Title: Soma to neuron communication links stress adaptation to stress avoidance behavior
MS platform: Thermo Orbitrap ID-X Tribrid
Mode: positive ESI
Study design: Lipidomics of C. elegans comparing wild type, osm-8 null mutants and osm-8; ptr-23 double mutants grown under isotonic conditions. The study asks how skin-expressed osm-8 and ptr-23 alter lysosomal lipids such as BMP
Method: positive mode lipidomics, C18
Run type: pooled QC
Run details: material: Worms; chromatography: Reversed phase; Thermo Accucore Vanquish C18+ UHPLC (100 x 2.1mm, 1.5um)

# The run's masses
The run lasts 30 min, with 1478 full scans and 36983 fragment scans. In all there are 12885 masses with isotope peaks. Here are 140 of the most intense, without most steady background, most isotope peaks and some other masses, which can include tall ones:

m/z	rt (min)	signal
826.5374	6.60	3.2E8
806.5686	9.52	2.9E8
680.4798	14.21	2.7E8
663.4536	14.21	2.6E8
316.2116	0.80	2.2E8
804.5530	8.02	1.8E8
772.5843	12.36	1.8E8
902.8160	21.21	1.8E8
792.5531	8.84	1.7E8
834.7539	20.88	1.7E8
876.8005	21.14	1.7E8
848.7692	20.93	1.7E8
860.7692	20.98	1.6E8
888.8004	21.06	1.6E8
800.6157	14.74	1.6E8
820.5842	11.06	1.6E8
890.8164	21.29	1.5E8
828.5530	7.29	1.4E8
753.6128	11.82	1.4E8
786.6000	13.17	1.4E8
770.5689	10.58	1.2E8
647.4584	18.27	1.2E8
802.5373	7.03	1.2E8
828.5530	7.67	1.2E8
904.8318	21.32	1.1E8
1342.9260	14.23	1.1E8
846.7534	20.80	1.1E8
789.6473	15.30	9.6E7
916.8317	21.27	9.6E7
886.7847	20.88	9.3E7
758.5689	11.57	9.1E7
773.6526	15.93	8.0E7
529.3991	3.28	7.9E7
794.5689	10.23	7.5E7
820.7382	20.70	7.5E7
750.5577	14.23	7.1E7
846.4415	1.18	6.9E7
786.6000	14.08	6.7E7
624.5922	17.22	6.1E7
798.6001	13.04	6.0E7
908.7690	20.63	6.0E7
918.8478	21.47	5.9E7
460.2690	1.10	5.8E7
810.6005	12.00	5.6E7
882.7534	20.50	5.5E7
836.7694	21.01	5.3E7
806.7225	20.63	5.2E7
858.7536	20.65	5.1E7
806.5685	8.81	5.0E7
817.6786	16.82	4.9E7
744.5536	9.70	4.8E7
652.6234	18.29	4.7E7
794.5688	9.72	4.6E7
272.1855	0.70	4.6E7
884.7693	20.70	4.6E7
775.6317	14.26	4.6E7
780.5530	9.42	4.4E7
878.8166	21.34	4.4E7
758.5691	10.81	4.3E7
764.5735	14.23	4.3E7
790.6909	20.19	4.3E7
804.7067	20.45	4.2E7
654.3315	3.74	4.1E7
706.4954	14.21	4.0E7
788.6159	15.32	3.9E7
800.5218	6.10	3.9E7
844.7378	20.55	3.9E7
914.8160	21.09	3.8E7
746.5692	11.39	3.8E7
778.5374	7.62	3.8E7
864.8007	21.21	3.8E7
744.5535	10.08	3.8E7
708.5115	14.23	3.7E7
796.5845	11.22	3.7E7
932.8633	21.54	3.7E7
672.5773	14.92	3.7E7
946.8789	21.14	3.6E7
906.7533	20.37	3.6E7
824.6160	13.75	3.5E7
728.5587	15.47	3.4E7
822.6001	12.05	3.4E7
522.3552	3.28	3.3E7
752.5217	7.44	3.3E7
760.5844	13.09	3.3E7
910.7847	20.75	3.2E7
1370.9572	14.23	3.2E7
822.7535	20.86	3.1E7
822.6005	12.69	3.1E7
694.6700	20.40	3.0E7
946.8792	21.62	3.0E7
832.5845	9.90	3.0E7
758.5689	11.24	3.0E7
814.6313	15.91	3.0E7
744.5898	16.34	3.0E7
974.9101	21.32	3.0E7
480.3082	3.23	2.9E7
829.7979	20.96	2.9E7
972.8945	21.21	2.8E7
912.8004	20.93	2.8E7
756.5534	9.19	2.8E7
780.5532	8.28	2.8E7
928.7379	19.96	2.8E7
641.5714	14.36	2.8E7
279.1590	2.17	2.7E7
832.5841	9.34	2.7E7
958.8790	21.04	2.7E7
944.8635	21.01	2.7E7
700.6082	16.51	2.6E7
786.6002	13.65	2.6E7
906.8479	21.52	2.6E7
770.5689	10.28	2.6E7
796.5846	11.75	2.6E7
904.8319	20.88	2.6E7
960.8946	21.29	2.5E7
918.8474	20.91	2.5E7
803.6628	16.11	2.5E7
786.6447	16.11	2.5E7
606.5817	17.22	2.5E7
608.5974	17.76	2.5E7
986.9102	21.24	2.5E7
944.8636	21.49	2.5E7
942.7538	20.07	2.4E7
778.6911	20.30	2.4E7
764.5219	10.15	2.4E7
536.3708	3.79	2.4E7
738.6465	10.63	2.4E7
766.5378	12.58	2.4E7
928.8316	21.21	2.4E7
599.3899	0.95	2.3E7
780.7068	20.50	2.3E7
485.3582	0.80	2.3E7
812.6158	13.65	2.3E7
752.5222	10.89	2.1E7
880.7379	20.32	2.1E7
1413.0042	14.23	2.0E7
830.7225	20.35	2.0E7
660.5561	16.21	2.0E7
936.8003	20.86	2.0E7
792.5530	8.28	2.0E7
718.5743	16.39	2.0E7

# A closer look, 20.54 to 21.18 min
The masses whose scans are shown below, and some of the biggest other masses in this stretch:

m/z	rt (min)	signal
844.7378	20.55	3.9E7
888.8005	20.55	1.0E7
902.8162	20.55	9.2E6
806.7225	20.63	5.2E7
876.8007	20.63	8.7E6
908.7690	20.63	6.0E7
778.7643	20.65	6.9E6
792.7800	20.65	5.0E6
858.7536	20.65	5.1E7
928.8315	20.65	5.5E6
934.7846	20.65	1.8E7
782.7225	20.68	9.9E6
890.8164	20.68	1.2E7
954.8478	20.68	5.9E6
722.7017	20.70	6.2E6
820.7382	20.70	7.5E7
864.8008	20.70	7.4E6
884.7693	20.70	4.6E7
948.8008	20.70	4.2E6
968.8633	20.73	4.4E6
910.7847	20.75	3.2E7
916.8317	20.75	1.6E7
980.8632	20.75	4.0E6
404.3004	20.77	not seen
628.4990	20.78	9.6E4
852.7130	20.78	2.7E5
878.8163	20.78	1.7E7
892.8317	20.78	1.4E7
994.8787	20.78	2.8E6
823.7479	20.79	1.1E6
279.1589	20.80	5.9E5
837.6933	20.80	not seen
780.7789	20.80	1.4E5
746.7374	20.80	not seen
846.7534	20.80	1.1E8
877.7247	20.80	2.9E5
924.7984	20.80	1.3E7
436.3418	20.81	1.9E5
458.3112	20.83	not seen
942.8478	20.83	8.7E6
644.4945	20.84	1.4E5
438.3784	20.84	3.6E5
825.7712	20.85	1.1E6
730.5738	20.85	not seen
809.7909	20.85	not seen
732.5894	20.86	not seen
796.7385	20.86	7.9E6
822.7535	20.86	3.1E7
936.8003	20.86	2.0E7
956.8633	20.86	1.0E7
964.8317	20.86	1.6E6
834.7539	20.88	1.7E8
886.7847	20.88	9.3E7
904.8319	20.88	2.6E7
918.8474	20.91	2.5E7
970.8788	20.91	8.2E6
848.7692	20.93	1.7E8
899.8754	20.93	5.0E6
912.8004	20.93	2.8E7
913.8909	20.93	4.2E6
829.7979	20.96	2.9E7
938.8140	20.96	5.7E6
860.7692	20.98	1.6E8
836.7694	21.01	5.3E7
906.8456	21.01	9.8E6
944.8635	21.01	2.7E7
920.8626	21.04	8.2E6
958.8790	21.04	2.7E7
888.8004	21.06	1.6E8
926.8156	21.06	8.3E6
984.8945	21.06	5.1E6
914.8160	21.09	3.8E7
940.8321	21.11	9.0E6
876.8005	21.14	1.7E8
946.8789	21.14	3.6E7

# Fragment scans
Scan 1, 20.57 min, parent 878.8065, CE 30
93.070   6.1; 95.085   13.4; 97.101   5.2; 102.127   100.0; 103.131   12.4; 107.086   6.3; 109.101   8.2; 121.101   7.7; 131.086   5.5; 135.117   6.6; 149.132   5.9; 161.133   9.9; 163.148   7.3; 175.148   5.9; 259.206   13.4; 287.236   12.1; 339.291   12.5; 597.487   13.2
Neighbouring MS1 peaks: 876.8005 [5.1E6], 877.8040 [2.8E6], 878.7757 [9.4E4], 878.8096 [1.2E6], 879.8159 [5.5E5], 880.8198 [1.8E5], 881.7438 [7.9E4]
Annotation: Tentative composition C55H106NO6+. What was isolated is the M+2 isotope of that ion.

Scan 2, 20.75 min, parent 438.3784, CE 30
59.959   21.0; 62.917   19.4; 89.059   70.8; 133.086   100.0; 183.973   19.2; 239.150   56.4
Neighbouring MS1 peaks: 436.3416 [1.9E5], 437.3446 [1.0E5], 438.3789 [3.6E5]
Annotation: Likely formula C23H48O6 ([M+NH4]+, ion C23H52NO6+). Class: Organooxygen compounds.
Possible structures for C23H48O6 [M+NH4]+ (probability): 2-[2-[2-[2-(2-tridecoxyethoxy)ethoxy]ethoxy]ethoxy]ethanol, CCCCCCCCCCCCCOCCOCCOCCOCCOCCO, p=15%; CCCCCCCCCCCC(C)OCCOCCOCCOCCOCCO (in silico), p=5%; something else, p=80%

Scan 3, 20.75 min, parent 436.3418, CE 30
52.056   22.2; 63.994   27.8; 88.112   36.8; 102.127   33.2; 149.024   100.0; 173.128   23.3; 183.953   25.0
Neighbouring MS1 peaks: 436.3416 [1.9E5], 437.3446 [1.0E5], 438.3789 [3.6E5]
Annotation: The ion is C26H46NO4+. Class: Benzene and substituted derivatives. A better scan would help confirm this.
Peak formulas, by exact mass: 149.024 C8H5O3+; 63.994 C4O+•

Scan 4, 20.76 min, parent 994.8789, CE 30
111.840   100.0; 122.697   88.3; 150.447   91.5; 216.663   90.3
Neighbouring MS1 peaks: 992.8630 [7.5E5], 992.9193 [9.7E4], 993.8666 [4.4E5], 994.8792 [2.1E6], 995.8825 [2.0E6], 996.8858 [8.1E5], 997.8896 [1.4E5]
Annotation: Tentative composition C64H116NO6+. A better scan would help confirm this. Much of the strong signal is not assigned to this ion.

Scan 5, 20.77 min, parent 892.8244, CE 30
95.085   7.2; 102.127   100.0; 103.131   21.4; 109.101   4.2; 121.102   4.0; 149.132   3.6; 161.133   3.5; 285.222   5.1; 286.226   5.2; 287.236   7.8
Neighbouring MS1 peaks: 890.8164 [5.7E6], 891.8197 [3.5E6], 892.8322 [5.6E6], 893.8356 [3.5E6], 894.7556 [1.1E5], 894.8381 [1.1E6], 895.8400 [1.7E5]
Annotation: Tentative composition C56H108NO6+. What was isolated is the M+2 isotope of that ion.

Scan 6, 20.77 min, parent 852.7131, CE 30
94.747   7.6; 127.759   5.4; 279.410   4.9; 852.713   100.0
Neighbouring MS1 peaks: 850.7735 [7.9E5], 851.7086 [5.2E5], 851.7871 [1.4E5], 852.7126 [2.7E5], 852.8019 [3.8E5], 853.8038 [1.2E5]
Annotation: Tentative composition C53H96NaO6+. What was isolated is the M+1 isotope of that ion. The spectrum may be mixed.

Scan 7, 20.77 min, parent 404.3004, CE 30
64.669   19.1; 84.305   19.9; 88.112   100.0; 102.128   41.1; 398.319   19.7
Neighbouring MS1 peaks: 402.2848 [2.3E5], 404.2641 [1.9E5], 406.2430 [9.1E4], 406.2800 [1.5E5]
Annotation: The ion is C21H42NO6+. Another ion of the same compound would help confirm this.
Peak formulas, by exact mass: 102.128 C6H16N+; 88.112 C5H14N+

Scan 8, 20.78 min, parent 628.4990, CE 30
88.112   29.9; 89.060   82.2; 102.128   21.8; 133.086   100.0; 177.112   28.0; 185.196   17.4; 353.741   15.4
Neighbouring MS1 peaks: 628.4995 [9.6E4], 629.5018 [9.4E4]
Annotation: Fragments with one fitting formula: 133.086 C6H13O3+, 102.128 C6H16N+, 89.060 C4H9O2+, 88.112 C5H14N+. Commonly read as 133.086 (polyethylene glycol unit), 89.060 (polyethylene glycol unit), though other structures fit.

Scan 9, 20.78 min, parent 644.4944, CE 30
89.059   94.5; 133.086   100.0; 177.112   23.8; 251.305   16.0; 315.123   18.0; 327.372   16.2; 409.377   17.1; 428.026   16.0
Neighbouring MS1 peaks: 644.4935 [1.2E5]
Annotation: Tentatively CCCCCCCCCCCCOCCOCCOCCOCCOCCOCCOCCOCCOCCOCCO or a related isomer (C32H66O11, [M+NH4]+). Class: Organooxygen compounds.
Peak formulas, by exact mass: 177.112 C8H17O4+; 133.086 C6H13O3+; 89.059 C4H9O2+

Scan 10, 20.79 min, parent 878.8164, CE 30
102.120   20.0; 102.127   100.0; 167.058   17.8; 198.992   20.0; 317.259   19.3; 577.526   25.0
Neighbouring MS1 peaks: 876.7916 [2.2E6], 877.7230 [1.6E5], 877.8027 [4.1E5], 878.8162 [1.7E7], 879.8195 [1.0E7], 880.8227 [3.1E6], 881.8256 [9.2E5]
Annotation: Tentative composition C55H108NO6+.
Peak formulas, by exact mass: 167.058 C8H9NO3+•

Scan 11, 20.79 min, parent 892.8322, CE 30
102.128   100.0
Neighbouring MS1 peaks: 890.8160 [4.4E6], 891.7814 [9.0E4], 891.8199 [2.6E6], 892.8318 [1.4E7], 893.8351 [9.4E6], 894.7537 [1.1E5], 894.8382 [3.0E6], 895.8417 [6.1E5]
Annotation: Tentative composition C56H110NO6+. Class: Glycerolipids.

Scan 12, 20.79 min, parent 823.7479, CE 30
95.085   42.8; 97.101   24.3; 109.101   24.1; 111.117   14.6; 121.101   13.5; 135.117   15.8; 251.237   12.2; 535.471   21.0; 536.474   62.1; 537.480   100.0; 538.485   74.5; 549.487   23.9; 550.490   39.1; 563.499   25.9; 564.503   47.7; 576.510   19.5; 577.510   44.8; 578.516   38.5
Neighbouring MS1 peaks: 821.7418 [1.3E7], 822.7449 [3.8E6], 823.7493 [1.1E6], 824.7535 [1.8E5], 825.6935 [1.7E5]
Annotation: The ion is C50H99N2O6+. Another ion of the same compound would help confirm this.

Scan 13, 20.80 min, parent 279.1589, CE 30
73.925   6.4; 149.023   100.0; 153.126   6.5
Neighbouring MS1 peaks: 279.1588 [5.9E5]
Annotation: Likely formula C16H22O4 ([M+H]+, ion C16H23O4+). Class: Benzene and substituted derivatives.
Peak formulas, by exact mass: 153.126 C10H17O+; 149.023 C8H5O3+
Possible structures for C16H22O4 [M+H]+ (probability): Dibutyl phthalate, CCCCOC(=O)c1ccccc1C(=O)OCCCC, p=26%; Diisobutyl phthalate, CC(C)COC(=O)c1ccccc1C(=O)OCC(C)C, p=7%; Octyl hydrogen phthalate, CCCCCCCCOC(=O)c1ccccc1C(=O)O, p=6%; something else, p=61%

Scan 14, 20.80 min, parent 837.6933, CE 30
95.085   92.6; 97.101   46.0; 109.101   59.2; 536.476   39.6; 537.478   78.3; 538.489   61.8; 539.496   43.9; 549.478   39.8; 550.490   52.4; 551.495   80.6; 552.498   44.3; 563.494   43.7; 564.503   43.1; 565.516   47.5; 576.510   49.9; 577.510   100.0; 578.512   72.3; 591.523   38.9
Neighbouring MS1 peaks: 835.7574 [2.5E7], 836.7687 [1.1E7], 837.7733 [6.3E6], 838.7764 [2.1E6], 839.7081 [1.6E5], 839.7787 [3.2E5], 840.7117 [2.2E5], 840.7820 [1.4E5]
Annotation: The ion is C52H94NaO6+.

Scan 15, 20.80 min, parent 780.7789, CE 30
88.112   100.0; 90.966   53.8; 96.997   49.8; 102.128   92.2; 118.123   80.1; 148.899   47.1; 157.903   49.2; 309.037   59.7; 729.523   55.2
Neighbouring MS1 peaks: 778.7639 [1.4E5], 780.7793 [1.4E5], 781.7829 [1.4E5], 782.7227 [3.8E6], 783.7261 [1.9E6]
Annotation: Tentative composition C50H102NO4+. A better scan would help confirm this.

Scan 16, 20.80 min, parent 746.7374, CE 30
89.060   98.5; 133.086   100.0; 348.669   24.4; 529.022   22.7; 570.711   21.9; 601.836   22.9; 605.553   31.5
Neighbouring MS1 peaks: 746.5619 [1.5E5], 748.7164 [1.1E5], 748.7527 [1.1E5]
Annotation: Tentative composition C49H96NO3+. A better scan would help confirm this.

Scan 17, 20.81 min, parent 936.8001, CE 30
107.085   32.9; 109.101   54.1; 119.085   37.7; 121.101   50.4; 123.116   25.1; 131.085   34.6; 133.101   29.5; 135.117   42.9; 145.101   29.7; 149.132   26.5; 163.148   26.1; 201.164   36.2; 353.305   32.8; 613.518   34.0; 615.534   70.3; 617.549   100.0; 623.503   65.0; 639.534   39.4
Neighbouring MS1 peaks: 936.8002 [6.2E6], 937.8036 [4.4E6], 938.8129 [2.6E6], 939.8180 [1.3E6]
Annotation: Lipid: TG 57:7 (C60H102O6, [M+NH4]+). Only the total of carbons and double bonds is known.
Peak formulas, by exact mass: 639.534 C42H71O4+; 623.503 C41H67O4+; 617.549 C40H73O4+; 615.534 C40H71O4+; 613.518 C40H69O4+; 353.305 C22H41O3+; 201.164 C15H21+; 163.148 C12H19+; 149.132 C11H17+; 145.101 C11H13+; 135.117 C10H15+; 133.101 C10H13+; 131.085 C10H11+; 123.116 C9H15+; 121.101 C9H13+; 119.085 C9H11+; 109.101 C8H13+; 107.085 C8H11+

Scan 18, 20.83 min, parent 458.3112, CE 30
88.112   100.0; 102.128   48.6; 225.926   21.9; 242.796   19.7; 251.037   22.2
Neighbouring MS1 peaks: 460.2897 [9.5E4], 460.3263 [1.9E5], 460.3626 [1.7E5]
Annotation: Fragments with one fitting formula: 102.128 C6H16N+, 88.112 C5H14N+. Candidate ion formulas, none certain: C24H44NO7+, score 0.58.

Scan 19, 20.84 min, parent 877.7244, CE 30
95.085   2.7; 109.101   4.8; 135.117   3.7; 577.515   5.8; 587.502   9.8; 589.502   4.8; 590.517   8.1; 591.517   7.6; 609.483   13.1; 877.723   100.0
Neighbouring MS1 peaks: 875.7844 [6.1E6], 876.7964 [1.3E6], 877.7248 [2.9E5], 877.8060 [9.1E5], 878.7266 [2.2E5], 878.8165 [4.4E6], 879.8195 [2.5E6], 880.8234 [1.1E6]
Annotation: Fragments with one fitting formula: 135.117 C10H15+, 109.101 C8H13+, 95.085 C7H11+. The spectrum may be mixed.

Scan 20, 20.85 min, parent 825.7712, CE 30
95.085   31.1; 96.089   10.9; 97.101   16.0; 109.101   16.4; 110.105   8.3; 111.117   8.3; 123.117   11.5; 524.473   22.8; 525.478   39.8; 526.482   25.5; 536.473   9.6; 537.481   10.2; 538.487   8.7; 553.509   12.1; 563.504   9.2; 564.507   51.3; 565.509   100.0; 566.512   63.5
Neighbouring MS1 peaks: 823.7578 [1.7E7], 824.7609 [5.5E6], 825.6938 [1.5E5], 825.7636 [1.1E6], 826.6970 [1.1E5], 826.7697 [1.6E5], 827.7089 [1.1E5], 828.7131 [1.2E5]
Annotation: Fragments with one fitting formula: 123.117 C9H15+, 111.117 C8H15+, 109.101 C8H13+, 97.101 C7H13+, 95.085 C7H11+.

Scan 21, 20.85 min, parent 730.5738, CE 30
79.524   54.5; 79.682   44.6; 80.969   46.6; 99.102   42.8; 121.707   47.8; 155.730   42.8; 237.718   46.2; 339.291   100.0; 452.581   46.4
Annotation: The ion is C41H81NO7P+. Much of the strong signal is not assigned to this ion.

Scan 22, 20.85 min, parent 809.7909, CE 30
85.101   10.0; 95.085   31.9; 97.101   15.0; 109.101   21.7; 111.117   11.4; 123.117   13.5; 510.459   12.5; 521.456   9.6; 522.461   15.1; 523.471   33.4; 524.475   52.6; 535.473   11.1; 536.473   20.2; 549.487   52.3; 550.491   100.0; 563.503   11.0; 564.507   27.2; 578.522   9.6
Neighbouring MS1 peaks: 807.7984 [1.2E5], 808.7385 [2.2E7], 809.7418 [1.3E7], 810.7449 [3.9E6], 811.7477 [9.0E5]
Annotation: Fragments with one fitting formula: 123.117 C9H15+, 111.117 C8H15+, 109.101 C8H13+, 97.101 C7H13+, 95.085 C7H11+, 85.101 C6H13+.

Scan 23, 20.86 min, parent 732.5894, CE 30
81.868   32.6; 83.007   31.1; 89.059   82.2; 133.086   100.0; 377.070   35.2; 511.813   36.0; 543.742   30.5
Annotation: Tentative composition C41H83NO7P+.

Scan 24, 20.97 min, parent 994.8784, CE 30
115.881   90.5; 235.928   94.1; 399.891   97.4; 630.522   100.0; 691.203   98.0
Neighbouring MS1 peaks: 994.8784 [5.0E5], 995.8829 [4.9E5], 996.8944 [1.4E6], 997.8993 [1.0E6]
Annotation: Tentative composition C64H116NO6+. Much of the strong signal is not assigned to this ion.

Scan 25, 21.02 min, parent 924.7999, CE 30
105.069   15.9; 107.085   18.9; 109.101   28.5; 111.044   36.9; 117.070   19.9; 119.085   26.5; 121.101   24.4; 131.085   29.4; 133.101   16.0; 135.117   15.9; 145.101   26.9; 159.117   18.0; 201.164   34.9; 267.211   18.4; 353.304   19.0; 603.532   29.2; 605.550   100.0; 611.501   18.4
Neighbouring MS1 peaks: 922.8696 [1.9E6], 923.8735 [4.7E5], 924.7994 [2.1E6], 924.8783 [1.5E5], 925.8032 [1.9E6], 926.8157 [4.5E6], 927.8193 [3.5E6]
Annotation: Likely formula C59H102O6 ([M+NH4]+, ion C59H106NO6+). Class: Glycerolipids.
Peak formulas, by exact mass: 611.501 C40H67O4+; 605.550 C39H73O4+; 603.532 C39H71O4+; 353.304 C22H41O3+; 267.211 C20H27+; 201.164 C15H21+; 159.117 C12H15+; 145.101 C11H13+; 135.117 C10H15+; 133.101 C10H13+; 131.085 C10H11+; 121.101 C9H13+; 119.085 C9H11+; 117.070 C9H9+; 111.044 C6H7O2+; 109.101 C8H13+; 107.085 C8H11+; 105.069 C8H9+

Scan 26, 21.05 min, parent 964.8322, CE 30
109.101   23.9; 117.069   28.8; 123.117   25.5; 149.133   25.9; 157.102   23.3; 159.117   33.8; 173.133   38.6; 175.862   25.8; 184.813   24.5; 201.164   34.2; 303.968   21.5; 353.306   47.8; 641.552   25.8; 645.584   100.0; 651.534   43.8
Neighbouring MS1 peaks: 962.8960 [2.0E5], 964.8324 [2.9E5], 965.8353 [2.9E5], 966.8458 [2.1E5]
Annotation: The ion is C62H110NO6+. Class: Glycerolipids.
Peak formulas, by exact mass: 651.534 C43H71O4+; 645.584 C45H75NO+•; 201.164 C15H21+; 159.117 C12H15+; 157.102 C12H13+; 149.133 C11H17+; 123.117 C9H15+; 117.069 C9H9+; 109.101 C8H13+

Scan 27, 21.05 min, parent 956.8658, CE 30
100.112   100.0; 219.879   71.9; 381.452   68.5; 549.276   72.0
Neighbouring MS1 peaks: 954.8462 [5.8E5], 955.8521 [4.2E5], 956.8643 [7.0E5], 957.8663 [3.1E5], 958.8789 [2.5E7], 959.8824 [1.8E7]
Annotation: Tentative composition C61H114NO6+. A better scan would help confirm this. Much of the strong signal is not assigned to this ion.

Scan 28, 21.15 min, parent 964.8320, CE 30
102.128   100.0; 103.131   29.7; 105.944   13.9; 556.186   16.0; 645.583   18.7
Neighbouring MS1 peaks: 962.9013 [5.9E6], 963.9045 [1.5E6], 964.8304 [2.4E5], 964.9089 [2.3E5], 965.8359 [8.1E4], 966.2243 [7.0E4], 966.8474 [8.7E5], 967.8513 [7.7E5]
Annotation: The ion is C60H111NNaO6+. Another ion of the same compound would help confirm this.
Peak formulas, by exact mass: 102.128 C6H16N+

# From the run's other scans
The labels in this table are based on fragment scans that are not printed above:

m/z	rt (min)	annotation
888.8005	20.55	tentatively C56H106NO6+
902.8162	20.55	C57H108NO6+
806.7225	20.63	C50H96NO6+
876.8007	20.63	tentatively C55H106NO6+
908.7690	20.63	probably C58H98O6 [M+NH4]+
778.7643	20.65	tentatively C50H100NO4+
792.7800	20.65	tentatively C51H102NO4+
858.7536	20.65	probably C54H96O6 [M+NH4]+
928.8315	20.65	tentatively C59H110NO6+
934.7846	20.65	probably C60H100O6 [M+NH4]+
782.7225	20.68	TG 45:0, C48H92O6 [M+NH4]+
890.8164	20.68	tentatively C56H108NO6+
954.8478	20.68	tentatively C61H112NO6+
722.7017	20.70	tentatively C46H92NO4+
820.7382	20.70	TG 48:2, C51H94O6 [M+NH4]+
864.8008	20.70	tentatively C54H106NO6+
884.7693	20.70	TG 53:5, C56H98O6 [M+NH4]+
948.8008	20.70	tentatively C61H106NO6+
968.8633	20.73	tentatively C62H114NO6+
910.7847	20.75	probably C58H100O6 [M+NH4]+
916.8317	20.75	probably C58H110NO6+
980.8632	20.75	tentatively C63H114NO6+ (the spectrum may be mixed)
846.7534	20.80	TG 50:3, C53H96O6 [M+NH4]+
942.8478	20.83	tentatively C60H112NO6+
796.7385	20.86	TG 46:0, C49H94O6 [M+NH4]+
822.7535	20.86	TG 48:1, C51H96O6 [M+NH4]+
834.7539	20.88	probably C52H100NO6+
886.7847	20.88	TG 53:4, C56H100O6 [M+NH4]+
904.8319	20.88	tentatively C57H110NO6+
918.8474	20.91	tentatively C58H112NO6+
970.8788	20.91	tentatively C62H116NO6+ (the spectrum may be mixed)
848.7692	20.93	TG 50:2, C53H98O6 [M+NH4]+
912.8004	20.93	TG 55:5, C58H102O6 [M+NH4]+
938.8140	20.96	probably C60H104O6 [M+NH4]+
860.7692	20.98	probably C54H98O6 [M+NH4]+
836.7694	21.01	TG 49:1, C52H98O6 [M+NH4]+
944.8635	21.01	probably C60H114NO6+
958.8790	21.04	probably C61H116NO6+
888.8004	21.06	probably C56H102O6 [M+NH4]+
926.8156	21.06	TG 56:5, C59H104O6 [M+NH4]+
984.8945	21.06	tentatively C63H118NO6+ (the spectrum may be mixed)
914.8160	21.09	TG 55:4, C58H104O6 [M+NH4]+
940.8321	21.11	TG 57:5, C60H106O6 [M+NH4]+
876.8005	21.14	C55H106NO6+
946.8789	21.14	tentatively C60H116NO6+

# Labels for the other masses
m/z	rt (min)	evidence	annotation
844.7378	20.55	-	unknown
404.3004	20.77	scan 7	probably C21H42NO6+ (not in the survey scan, so doubtful)
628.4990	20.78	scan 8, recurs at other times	unknown (perhaps background, or a peak's tail)
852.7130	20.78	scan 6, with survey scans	probably an isotope peak of 851.7094
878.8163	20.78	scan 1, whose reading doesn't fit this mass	unknown
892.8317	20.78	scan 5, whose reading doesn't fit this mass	unknown
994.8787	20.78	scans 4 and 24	tentatively C64H116NO6+ (the spectrum may be mixed)
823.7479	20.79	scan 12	probably C50H99N2O6+
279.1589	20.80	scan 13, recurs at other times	probably C16H22O4 [M+H]+ (perhaps background, or a peak's tail)
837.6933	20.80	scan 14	probably C52H94NaO6+ (not in the survey scan, so doubtful)
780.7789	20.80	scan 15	tentatively C50H102NO4+
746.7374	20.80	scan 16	tentatively C49H96NO3+ (not in the survey scan, so doubtful)
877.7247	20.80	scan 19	unknown
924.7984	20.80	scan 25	probably C59H102O6 [M+NH4]+
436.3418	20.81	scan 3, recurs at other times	probably C26H46NO4+ (perhaps background, or a peak's tail)
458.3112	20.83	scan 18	unknown
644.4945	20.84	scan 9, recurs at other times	tentatively CCCCCCCCCCCCOCCOCCOCCOCCOCCOCCOCCOCCOCCOCCO or an isomer, C32H66O11 [M+NH4]+, usually a lab contaminant (perhaps background, or a peak's tail)
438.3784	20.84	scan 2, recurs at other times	probably C23H48O6 [M+NH4]+ (perhaps background, or a peak's tail)
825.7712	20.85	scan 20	unknown
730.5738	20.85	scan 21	probably C41H81NO7P+ (the spectrum may be mixed) (not in the survey scan, so doubtful)
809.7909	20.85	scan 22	unknown
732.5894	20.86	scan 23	tentatively C41H83NO7P+ (not in the survey scan, so doubtful)
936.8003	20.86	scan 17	TG 57:7, C60H102O6 [M+NH4]+
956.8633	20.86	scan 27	tentatively C61H114NO6+ (the spectrum may be mixed)
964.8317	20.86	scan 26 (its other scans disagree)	C62H110NO6+
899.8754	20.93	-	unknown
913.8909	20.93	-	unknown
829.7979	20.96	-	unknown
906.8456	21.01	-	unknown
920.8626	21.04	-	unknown